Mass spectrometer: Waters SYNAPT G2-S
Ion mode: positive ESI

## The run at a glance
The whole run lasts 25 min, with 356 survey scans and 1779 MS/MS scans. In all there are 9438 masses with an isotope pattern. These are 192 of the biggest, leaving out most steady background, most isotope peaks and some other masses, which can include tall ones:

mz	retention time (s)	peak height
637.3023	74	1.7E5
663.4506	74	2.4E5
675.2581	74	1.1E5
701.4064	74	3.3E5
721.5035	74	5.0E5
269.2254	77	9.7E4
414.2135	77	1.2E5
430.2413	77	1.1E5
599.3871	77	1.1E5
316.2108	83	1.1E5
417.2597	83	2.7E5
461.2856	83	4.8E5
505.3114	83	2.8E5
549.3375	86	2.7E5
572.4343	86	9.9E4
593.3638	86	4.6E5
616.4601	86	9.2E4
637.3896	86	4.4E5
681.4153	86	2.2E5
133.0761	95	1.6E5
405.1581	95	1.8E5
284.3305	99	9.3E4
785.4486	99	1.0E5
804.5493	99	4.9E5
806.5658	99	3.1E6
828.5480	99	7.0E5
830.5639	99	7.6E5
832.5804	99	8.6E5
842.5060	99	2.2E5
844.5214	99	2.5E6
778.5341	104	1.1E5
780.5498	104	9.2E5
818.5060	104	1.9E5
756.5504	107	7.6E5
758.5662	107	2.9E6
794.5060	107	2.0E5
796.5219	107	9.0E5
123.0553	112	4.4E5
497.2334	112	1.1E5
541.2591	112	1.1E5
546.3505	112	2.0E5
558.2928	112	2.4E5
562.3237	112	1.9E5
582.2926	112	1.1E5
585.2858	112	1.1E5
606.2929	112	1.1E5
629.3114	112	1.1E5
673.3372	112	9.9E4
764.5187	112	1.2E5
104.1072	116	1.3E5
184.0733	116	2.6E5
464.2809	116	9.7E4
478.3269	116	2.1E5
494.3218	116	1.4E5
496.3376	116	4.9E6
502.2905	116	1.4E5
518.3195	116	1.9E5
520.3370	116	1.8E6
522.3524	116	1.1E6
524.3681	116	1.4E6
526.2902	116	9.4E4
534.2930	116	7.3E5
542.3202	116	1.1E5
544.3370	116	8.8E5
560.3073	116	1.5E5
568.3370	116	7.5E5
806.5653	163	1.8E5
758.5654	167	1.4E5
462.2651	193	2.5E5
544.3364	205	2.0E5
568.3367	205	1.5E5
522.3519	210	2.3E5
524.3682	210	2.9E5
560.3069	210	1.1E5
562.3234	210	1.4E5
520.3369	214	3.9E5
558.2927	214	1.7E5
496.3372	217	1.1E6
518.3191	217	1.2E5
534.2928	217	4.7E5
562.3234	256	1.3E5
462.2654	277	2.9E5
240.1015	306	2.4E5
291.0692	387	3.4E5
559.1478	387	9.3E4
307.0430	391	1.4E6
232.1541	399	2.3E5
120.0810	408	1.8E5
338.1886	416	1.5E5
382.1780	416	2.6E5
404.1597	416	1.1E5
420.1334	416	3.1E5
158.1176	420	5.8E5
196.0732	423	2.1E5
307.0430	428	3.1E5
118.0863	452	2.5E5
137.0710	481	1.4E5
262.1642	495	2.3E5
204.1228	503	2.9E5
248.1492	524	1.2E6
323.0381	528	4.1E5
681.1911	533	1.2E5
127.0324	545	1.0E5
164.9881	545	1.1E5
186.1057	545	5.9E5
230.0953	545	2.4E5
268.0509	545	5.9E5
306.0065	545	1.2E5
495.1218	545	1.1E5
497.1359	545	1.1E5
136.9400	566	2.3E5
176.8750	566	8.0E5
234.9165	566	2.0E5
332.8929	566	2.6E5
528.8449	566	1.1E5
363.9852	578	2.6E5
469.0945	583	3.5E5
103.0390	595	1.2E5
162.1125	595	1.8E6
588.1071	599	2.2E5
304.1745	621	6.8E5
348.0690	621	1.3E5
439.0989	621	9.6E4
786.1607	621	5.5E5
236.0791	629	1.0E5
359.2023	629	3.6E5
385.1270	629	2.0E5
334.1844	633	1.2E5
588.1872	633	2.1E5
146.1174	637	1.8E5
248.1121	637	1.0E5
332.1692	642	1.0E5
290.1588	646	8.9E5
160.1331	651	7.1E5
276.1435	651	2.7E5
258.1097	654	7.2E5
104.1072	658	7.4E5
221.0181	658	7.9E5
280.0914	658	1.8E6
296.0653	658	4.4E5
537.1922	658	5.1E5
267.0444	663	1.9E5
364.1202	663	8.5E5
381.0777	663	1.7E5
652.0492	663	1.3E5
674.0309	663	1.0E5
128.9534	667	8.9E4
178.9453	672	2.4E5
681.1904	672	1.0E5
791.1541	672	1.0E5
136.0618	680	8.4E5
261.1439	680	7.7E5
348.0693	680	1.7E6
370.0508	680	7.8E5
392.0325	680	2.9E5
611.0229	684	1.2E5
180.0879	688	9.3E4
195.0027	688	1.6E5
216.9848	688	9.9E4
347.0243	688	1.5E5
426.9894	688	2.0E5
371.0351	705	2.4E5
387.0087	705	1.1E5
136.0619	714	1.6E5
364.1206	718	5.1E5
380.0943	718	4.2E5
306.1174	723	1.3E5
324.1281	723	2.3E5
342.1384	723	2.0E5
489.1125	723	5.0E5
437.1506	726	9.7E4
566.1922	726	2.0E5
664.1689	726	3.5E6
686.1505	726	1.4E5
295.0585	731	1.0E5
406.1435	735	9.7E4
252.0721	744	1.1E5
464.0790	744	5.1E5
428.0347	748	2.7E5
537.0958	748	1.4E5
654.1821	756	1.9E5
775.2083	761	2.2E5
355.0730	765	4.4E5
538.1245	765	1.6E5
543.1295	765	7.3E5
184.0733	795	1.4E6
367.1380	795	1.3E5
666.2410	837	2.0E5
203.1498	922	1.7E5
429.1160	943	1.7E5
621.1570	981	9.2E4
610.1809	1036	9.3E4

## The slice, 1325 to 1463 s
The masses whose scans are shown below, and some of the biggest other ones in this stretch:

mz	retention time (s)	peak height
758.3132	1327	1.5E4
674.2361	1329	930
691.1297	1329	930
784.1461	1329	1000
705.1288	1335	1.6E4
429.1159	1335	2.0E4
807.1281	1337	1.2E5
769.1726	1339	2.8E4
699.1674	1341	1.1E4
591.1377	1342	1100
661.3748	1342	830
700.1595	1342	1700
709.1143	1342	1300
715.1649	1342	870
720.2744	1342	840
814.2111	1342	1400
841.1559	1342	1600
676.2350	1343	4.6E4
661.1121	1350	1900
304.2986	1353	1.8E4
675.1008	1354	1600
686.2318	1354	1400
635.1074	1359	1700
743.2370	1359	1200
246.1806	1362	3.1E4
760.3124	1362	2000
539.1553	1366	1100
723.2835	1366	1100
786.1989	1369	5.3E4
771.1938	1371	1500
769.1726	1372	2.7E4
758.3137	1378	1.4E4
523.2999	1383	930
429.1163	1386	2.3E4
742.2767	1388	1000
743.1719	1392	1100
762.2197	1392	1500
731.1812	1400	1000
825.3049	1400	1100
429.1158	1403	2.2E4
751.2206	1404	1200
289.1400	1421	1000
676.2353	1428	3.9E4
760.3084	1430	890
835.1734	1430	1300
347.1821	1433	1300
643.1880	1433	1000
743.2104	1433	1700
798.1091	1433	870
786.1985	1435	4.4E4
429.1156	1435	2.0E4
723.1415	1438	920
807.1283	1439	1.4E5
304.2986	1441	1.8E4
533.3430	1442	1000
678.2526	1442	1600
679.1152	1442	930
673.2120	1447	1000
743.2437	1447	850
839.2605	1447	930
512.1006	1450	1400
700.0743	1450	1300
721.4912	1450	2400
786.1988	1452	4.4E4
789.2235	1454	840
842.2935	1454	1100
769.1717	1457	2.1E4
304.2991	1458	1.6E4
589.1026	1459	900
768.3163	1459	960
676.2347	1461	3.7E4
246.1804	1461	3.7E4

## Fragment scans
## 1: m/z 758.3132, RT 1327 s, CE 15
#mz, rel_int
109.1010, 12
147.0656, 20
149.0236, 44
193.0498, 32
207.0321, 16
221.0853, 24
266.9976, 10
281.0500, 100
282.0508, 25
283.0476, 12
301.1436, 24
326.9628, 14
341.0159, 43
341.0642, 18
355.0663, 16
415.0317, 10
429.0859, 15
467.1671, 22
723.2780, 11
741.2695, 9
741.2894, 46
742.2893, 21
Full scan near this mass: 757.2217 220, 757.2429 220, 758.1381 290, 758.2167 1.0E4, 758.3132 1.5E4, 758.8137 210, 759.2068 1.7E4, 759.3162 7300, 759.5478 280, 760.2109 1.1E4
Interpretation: Precursor loses NH3 to 741.2894, H2O + NH3 to 723.2780. Fragments with one fitting formula: 109.1010 C8H13+. Formula: undetermined. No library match.

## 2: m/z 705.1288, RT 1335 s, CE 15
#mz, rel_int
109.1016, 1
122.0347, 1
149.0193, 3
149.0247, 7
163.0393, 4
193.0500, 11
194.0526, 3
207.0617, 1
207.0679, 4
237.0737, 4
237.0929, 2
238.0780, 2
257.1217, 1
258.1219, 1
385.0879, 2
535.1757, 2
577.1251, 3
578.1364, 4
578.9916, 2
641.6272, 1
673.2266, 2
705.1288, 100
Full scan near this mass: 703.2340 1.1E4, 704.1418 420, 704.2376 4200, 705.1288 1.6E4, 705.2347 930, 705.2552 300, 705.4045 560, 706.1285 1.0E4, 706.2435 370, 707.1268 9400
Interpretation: Fragments with one fitting formula: 122.0347 C5H4N3O+, 109.1016 C8H13+. Formula: undetermined. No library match.

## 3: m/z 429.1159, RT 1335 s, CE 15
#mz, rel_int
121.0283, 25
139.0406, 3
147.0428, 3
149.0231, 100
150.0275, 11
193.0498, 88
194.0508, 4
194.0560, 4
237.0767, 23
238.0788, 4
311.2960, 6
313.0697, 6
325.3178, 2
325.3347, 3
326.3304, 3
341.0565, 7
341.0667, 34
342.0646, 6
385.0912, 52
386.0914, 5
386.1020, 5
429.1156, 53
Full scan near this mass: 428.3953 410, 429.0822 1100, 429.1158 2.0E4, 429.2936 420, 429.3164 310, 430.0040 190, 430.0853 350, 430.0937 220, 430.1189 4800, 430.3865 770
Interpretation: C22H21O9+; most likely C22H20O9 as [M+H]+. No structure assigned. Confidence 0.94. Likely class: Carboxylic acids and derivatives.
Peak formulas, by exact mass: 237.0767 = C12H13O5+ | 313.0697 = C17H13O6+ | 341.0667 = C18H13O7+ loss of C4H8O2 | 385.0912 = C20H17O8+ loss of C2H4O | 429.1156 = C22H21O9+ (precursor)

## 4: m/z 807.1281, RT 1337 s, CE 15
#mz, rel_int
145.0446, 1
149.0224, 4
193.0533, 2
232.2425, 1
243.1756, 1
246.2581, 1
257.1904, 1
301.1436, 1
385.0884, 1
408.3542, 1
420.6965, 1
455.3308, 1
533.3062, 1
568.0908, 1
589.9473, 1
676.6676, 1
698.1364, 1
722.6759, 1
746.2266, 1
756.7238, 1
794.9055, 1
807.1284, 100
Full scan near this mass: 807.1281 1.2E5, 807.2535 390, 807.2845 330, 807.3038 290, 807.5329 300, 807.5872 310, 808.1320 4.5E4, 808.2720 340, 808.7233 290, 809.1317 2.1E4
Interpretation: Best ion formula, uncertain: C40H32KO16+. Another ion of the same compound would help confirm this.

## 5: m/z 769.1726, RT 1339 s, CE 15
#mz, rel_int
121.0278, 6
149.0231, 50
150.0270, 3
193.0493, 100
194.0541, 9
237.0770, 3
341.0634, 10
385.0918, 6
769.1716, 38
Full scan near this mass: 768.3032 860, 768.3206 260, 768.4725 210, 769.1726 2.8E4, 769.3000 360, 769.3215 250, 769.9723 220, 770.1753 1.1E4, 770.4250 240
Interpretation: [M+H]+ of C40H32O16; best candidate, uncertain: O=C1OCCOC(=O)c2ccc(cc2)C(=O)OCCOC(=O)c2ccc(cc2)C(=O)OCCOC(=O)c2ccc(cc2)C(=O)OCCOC(=O)c2ccc1cc2. Confidence 0.54.
Candidates for C40H32O16 [M+H]+, with the chance of each: O=C1OCCOC(=O)c2ccc(cc2)C(=O)OCCOC(=O)c2ccc(cc2)C(=O)OCCOC(=O)c2ccc(cc2)C(=O)OCCOC(=O)c2ccc1cc2, p=54% | not listed, p=46%
Peak formulas, by exact mass: 385.0918 = C20H17O8+ | 769.1716 = C40H33O16+ (precursor)

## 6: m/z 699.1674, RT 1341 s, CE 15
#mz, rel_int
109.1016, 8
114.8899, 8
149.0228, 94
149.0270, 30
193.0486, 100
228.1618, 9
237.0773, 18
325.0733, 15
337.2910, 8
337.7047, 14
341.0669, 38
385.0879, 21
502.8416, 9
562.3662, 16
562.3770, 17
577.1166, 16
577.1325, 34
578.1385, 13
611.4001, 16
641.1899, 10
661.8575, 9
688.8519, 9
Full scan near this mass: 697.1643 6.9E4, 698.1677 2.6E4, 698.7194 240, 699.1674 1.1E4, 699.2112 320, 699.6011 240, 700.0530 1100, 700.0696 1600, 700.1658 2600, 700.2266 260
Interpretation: Best ion formula, uncertain: C37H31O14+. Confidence 0.51.
Candidates for C37H30O14 [M+H]+, with the chance of each: O=C(O)c1ccc(C(=O)OCCOC(=O)c2ccc(C(=O)OCCOC(=O)c3ccc(C(=O)OCCOC(=O)c4ccccc4)cc3)cc2)cc1, p=35% | not listed, p=65%
Peak formulas, by exact mass: 109.1016 = C8H13+ | 341.0669 = C18H13O7+ | 577.1325 = C30H25O12+

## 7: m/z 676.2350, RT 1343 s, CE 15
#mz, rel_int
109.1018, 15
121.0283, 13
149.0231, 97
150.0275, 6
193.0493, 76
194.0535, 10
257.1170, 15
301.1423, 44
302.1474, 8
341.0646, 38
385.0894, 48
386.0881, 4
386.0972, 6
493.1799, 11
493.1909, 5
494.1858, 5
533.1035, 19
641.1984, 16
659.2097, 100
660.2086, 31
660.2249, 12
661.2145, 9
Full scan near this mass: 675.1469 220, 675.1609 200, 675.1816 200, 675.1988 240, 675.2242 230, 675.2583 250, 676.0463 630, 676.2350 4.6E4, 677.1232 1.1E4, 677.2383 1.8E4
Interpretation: Precursor loses NH3 to 659.2097. Fragments with one fitting formula: 109.1018 C8H13+. Tentative formulas, best first: C28H42N3O14S+, score 0.14. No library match.

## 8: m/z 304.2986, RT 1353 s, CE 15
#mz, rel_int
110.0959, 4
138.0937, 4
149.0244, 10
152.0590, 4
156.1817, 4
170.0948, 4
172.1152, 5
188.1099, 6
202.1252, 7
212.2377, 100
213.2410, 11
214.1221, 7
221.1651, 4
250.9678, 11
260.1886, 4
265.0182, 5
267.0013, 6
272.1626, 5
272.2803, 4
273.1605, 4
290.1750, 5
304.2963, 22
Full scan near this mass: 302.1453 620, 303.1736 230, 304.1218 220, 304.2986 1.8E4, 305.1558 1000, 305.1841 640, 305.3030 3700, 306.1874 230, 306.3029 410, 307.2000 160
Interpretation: [M]+ of C21H38N; a weak lead is Benzododecinium, CCCCCCCCCCCC[N+](C)(C)Cc1ccccc1 or something close to it. Confidence 0.56. Likely class: Benzene and substituted derivatives.
Peak formulas, by exact mass: 110.0959 = C7H12N+ | 212.2377 = C14H30N+ loss of C7H8 | 304.2963 = C21H38N+ (precursor)

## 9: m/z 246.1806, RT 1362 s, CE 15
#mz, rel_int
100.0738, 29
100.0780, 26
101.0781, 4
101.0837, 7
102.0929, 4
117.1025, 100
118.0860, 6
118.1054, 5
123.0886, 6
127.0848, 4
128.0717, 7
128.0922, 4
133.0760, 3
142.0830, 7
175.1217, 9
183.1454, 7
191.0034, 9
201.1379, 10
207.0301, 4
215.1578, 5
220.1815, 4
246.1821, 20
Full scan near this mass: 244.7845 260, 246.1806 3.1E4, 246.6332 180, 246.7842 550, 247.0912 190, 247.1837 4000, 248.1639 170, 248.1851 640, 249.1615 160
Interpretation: Fragments with one fitting formula: 118.0860 C5H12NO2+, 117.1025 C5H13N2O+. Tentative formulas, best first: C11H24N3O3+, score 0.09. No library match.

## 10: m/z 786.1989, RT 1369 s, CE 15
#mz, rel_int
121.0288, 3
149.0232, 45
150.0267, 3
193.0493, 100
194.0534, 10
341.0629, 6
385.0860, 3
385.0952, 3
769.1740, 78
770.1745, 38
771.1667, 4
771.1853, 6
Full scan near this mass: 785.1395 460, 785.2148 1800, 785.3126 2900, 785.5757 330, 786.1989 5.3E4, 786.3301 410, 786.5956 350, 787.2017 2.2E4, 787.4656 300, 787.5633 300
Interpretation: Best ion formula, uncertain: C40H36NO16+. Confidence 0.84.
Peak formulas, by exact mass: 769.1740 = C40H33O16+ loss of NH3

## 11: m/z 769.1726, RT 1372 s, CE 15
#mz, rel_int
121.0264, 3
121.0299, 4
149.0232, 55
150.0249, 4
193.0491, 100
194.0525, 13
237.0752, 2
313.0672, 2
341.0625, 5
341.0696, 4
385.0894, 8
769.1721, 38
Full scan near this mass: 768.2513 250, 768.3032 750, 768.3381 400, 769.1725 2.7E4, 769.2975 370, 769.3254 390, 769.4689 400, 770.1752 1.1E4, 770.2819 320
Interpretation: Best ion formula, uncertain: C40H33O16+. Another ion of the same compound would help confirm this. Confidence 0.79.

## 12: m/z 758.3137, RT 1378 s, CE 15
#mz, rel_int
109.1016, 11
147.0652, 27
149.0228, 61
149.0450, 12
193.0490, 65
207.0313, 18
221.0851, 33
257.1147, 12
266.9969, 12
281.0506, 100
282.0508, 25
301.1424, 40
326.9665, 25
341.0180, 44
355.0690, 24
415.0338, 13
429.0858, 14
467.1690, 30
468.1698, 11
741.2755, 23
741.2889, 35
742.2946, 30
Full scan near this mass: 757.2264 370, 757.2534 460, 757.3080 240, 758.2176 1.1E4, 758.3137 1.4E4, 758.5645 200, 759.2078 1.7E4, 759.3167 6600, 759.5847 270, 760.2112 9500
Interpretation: Precursor loses NH3 to 741.2889. Fragments with one fitting formula: 109.1016 C8H13+. Formula: undetermined. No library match.

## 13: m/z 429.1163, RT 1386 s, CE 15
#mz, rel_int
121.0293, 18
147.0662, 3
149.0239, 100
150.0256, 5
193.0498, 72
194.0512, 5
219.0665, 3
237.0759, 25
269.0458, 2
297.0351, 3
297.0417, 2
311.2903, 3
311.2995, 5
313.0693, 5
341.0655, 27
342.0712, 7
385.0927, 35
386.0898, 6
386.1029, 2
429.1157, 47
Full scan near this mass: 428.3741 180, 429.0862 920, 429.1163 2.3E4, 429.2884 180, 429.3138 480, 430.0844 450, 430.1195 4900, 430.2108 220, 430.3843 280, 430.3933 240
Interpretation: C22H21O9+; most likely C22H20O9 as [M+H]+. No structure assigned. Confidence 0.94.
Peak formulas, by exact mass: 237.0759 = C12H13O5+ | 313.0693 = C17H13O6+ | 341.0655 = C18H13O7+ loss of C4H8O2 | 385.0927 = C20H17O8+ loss of C2H4O | 429.1157 = C22H21O9+ (precursor)

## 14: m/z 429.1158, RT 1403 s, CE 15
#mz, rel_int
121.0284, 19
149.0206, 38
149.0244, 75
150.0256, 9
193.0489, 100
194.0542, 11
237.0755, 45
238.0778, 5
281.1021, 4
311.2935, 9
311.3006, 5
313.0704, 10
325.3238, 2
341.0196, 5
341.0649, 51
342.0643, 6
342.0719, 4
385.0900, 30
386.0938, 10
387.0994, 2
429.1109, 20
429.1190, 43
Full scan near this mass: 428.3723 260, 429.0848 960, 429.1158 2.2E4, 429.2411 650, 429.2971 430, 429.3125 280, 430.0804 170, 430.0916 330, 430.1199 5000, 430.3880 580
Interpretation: C22H21O9+; most likely C22H20O9 as [M+H]+. No structure assigned. Confidence 0.92. Likely class: Carboxylic acids and derivatives.
Peak formulas, by exact mass: 237.0755 = C12H13O5+ | 281.1021 = C14H17O6+ | 313.0704 = C17H13O6+ | 341.0649 = C18H13O7+ loss of C4H8O2 | 385.0900 = C20H17O8+ loss of C2H4O | 429.1190 = C22H21O9+ (precursor)

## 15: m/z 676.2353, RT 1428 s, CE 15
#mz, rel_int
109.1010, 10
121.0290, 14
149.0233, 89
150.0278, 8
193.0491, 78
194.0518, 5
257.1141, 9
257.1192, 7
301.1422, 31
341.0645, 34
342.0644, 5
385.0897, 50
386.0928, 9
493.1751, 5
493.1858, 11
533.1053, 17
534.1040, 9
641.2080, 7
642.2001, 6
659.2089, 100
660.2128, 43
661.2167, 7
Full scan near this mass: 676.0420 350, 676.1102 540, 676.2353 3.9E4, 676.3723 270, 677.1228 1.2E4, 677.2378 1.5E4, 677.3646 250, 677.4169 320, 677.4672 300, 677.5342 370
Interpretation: Level 4: C29H35FN7O11+.
Peak formulas, by exact mass: 109.1010 = C8H13+ | 533.1053 = C21H18FN6O10+ | 659.2089 = C29H32FN6O11+ loss of NH3

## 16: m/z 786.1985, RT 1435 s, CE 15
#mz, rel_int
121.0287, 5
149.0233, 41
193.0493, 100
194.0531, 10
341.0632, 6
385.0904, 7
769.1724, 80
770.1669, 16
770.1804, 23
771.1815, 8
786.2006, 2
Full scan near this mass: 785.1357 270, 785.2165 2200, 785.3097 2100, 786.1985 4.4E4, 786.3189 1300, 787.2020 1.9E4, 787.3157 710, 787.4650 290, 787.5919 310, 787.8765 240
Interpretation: [M+NH4]+ of C40H32O16; best candidate, uncertain: O=C1OCCOC(=O)c2ccc(cc2)C(=O)OCCOC(=O)c2ccc(cc2)C(=O)OCCOC(=O)c2ccc(cc2)C(=O)OCCOC(=O)c2ccc1cc2. Confidence 0.52.
Candidates for C40H32O16 [M+NH4]+, with the chance of each: O=C1OCCOC(=O)c2ccc(cc2)C(=O)OCCOC(=O)c2ccc(cc2)C(=O)OCCOC(=O)c2ccc(cc2)C(=O)OCCOC(=O)c2ccc1cc2, p=52% | not listed, p=48%
Peak formulas, by exact mass: 385.0904 = C20H17O8+ | 786.2006 = C40H36NO16+ (precursor)

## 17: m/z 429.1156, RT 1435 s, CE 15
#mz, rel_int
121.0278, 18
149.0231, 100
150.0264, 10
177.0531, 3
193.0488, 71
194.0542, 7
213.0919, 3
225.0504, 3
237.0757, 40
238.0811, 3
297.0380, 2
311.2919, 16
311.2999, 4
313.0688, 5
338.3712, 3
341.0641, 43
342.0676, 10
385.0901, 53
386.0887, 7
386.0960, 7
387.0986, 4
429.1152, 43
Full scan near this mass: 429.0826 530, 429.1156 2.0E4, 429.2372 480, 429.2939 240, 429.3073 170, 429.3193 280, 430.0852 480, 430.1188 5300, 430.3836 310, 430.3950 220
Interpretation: C22H21O9+; most likely C22H20O9 as [M+H]+. No structure assigned. Confidence 0.94. Likely class: Carboxylic acids and derivatives.
Peak formulas, by exact mass: 237.0757 = C12H13O5+ | 341.0641 = C18H13O7+ loss of C4H8O2 | 385.0901 = C20H17O8+ loss of C2H4O | 429.1152 = C22H21O9+ (precursor)

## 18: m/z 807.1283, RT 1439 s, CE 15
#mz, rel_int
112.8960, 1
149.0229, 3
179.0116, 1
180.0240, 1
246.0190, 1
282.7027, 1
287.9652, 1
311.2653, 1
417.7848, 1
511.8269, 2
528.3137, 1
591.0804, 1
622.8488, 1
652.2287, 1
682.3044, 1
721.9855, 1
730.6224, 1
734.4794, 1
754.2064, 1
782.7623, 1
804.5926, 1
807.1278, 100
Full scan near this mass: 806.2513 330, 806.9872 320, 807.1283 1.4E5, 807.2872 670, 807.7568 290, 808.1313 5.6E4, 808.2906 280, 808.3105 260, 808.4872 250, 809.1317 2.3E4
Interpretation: Best ion formula, uncertain: C40H32KO16+. Another ion of the same compound would help confirm this.

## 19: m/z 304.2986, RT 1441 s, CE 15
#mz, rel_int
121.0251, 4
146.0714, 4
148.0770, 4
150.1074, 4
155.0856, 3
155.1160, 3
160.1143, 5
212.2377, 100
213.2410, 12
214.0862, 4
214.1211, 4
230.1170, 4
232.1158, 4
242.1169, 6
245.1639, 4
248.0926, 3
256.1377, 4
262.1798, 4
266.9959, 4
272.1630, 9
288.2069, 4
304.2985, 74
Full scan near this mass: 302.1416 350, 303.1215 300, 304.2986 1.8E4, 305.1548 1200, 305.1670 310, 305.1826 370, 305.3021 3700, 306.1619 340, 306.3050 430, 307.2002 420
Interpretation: [M]+ of C21H38N; a weak lead is Benzododecinium, CCCCCCCCCCCC[N+](C)(C)Cc1ccccc1 or something close to it. Confidence 0.56. Likely class: Benzene and substituted derivatives.
Peak formulas, by exact mass: 212.2377 = C14H30N+ loss of C7H8 | 304.2985 = C21H38N+ (precursor)

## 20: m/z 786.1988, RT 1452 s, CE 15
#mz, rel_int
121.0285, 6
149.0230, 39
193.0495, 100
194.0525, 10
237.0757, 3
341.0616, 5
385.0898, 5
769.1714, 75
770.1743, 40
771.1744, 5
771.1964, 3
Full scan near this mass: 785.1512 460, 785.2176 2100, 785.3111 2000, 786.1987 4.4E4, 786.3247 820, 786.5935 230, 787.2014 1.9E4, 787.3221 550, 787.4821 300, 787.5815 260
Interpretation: Best ion formula, uncertain: C40H36NO16+. Confidence 0.84.
Peak formulas, by exact mass: 770.1743 = C39H32NO16+ loss of CH4

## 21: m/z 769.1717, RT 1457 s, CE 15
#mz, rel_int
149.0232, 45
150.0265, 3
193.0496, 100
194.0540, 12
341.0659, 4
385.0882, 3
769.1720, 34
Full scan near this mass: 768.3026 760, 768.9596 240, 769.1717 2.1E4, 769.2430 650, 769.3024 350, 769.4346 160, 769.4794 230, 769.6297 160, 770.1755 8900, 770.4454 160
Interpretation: [M+H]+ of C40H32O16; best candidate, uncertain: O=C1OCCOC(=O)c2ccc(cc2)C(=O)OCCOC(=O)c2ccc(cc2)C(=O)OCCOC(=O)c2ccc(cc2)C(=O)OCCOC(=O)c2ccc1cc2. Confidence 0.54.
Candidates for C40H32O16 [M+H]+, with the chance of each: O=C1OCCOC(=O)c2ccc(cc2)C(=O)OCCOC(=O)c2ccc(cc2)C(=O)OCCOC(=O)c2ccc(cc2)C(=O)OCCOC(=O)c2ccc1cc2, p=54% | not listed, p=46%

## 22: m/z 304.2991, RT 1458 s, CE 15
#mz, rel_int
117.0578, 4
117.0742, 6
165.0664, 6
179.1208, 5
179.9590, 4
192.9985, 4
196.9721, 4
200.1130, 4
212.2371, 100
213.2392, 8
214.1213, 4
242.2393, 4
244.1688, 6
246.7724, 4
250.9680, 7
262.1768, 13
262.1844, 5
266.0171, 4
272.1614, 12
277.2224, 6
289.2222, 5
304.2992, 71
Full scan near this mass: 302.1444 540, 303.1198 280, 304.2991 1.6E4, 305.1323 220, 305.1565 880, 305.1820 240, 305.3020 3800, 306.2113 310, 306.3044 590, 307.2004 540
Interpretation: [M]+ of C21H38N; a weak lead is Benzododecinium, CCCCCCCCCCCC[N+](C)(C)Cc1ccccc1 or something close to it. Confidence 0.56.
Peak formulas, by exact mass: 212.2371 = C14H30N+ loss of C7H8 | 304.2992 = C21H38N+ (precursor)

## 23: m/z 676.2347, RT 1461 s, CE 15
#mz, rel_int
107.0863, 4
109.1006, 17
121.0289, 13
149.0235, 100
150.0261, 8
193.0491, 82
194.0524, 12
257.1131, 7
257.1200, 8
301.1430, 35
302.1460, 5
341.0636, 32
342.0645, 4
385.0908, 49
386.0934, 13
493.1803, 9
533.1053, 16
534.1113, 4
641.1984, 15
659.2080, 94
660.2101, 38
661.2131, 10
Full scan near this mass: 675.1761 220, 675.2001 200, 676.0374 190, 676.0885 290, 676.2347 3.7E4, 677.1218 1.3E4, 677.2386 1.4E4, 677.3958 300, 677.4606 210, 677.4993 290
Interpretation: Fragments with one fitting formula: 109.1006 C8H13+. Formula: undetermined. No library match.

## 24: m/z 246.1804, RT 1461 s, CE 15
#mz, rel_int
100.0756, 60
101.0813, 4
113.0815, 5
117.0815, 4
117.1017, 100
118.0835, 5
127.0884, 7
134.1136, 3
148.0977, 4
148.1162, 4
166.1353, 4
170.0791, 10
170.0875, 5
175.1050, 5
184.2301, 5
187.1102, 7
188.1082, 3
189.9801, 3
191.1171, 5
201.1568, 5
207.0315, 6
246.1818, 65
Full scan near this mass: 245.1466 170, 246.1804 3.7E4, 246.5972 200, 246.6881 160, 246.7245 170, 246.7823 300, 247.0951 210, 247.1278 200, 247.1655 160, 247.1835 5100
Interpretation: Fragments with one fitting formula: 117.1017 C5H13N2O+, 100.0756 C5H10NO+. Formula: undetermined. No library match.

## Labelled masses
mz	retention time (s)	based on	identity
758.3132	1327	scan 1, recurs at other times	unlabelled (perhaps background, or a peak's tail)
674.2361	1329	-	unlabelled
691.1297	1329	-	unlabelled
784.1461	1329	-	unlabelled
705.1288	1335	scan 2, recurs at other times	unlabelled (perhaps background, or a peak's tail)
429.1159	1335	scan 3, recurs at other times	probably C22H20O9 [M+H]+ (perhaps background, or a peak's tail)
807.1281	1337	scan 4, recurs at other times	tentatively C40H32KO16+ (perhaps background, or a peak's tail)
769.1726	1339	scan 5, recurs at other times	tentatively O=C1OCCOC(=O)c2ccc(cc2)C(=O)OCCOC(=O)c2ccc(cc2)C(=O)OCCOC(=O)c2ccc(cc2)C(=O)OCCOC(=O)c2ccc1cc2, C40H32O16 [M+H]+, usually a lab contaminant (perhaps background, or a peak's tail)
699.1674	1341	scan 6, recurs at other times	tentatively C37H31O14+ (perhaps background, or a peak's tail)
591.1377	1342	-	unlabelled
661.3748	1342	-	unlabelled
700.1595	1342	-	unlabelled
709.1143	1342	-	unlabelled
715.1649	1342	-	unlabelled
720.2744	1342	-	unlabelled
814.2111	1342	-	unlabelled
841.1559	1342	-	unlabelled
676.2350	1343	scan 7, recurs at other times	unlabelled (perhaps background, or a peak's tail)
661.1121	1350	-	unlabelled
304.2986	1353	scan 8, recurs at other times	tentatively Benzododecinium or an isomer, C21H38N [M]+, usually a lab contaminant (perhaps background, or a peak's tail)
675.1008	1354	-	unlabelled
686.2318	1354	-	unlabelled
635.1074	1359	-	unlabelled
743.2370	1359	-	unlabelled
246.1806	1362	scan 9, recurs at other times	unlabelled (perhaps background, or a peak's tail)
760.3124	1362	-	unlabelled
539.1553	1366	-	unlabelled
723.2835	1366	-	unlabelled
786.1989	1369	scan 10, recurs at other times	tentatively C40H36NO16+ (perhaps background, or a peak's tail)
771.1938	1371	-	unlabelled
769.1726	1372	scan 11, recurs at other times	tentatively C40H33O16+ (perhaps background, or a peak's tail)
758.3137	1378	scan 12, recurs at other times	unlabelled (perhaps background, or a peak's tail)
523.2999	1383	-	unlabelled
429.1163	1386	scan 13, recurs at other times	probably C22H20O9 [M+H]+ (perhaps background, or a peak's tail)
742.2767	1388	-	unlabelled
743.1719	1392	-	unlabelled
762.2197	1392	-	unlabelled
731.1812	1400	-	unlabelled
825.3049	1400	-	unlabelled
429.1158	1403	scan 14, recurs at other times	probably C22H20O9 [M+H]+ (perhaps background, or a peak's tail)
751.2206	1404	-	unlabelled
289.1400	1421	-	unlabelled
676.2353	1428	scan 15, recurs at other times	C29H35FN7O11+ (perhaps background, or a peak's tail)
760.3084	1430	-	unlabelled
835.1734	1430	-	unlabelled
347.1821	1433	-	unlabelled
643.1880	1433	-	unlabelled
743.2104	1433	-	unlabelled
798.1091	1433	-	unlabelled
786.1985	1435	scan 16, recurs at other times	tentatively O=C1OCCOC(=O)c2ccc(cc2)C(=O)OCCOC(=O)c2ccc(cc2)C(=O)OCCOC(=O)c2ccc(cc2)C(=O)OCCOC(=O)c2ccc1cc2, C40H32O16 [M+NH4]+, usually a lab contaminant (perhaps background, or a peak's tail)
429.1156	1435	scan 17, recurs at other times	probably C22H20O9 [M+H]+ (perhaps background, or a peak's tail)
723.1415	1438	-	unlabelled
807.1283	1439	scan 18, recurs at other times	tentatively C40H32KO16+ (perhaps background, or a peak's tail)
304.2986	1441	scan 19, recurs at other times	tentatively Benzododecinium or an isomer, C21H38N [M]+, usually a lab contaminant (perhaps background, or a peak's tail)
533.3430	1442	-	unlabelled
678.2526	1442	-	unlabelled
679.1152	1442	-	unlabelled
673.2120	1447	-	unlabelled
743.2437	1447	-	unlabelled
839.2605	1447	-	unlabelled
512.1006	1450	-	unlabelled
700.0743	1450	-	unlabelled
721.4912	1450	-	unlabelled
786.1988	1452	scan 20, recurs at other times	tentatively C40H36NO16+ (perhaps background, or a peak's tail)
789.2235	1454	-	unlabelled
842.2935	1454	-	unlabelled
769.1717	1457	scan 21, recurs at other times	tentatively O=C1OCCOC(=O)c2ccc(cc2)C(=O)OCCOC(=O)c2ccc(cc2)C(=O)OCCOC(=O)c2ccc(cc2)C(=O)OCCOC(=O)c2ccc1cc2, C40H32O16 [M+H]+, usually a lab contaminant (perhaps background, or a peak's tail)
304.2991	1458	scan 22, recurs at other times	tentatively Benzododecinium or an isomer, C21H38N [M]+, usually a lab contaminant (perhaps background, or a peak's tail)
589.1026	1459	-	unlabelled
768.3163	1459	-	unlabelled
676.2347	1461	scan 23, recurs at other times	unlabelled (perhaps background, or a peak's tail)
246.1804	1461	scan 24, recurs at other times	unlabelled (perhaps background, or a peak's tail)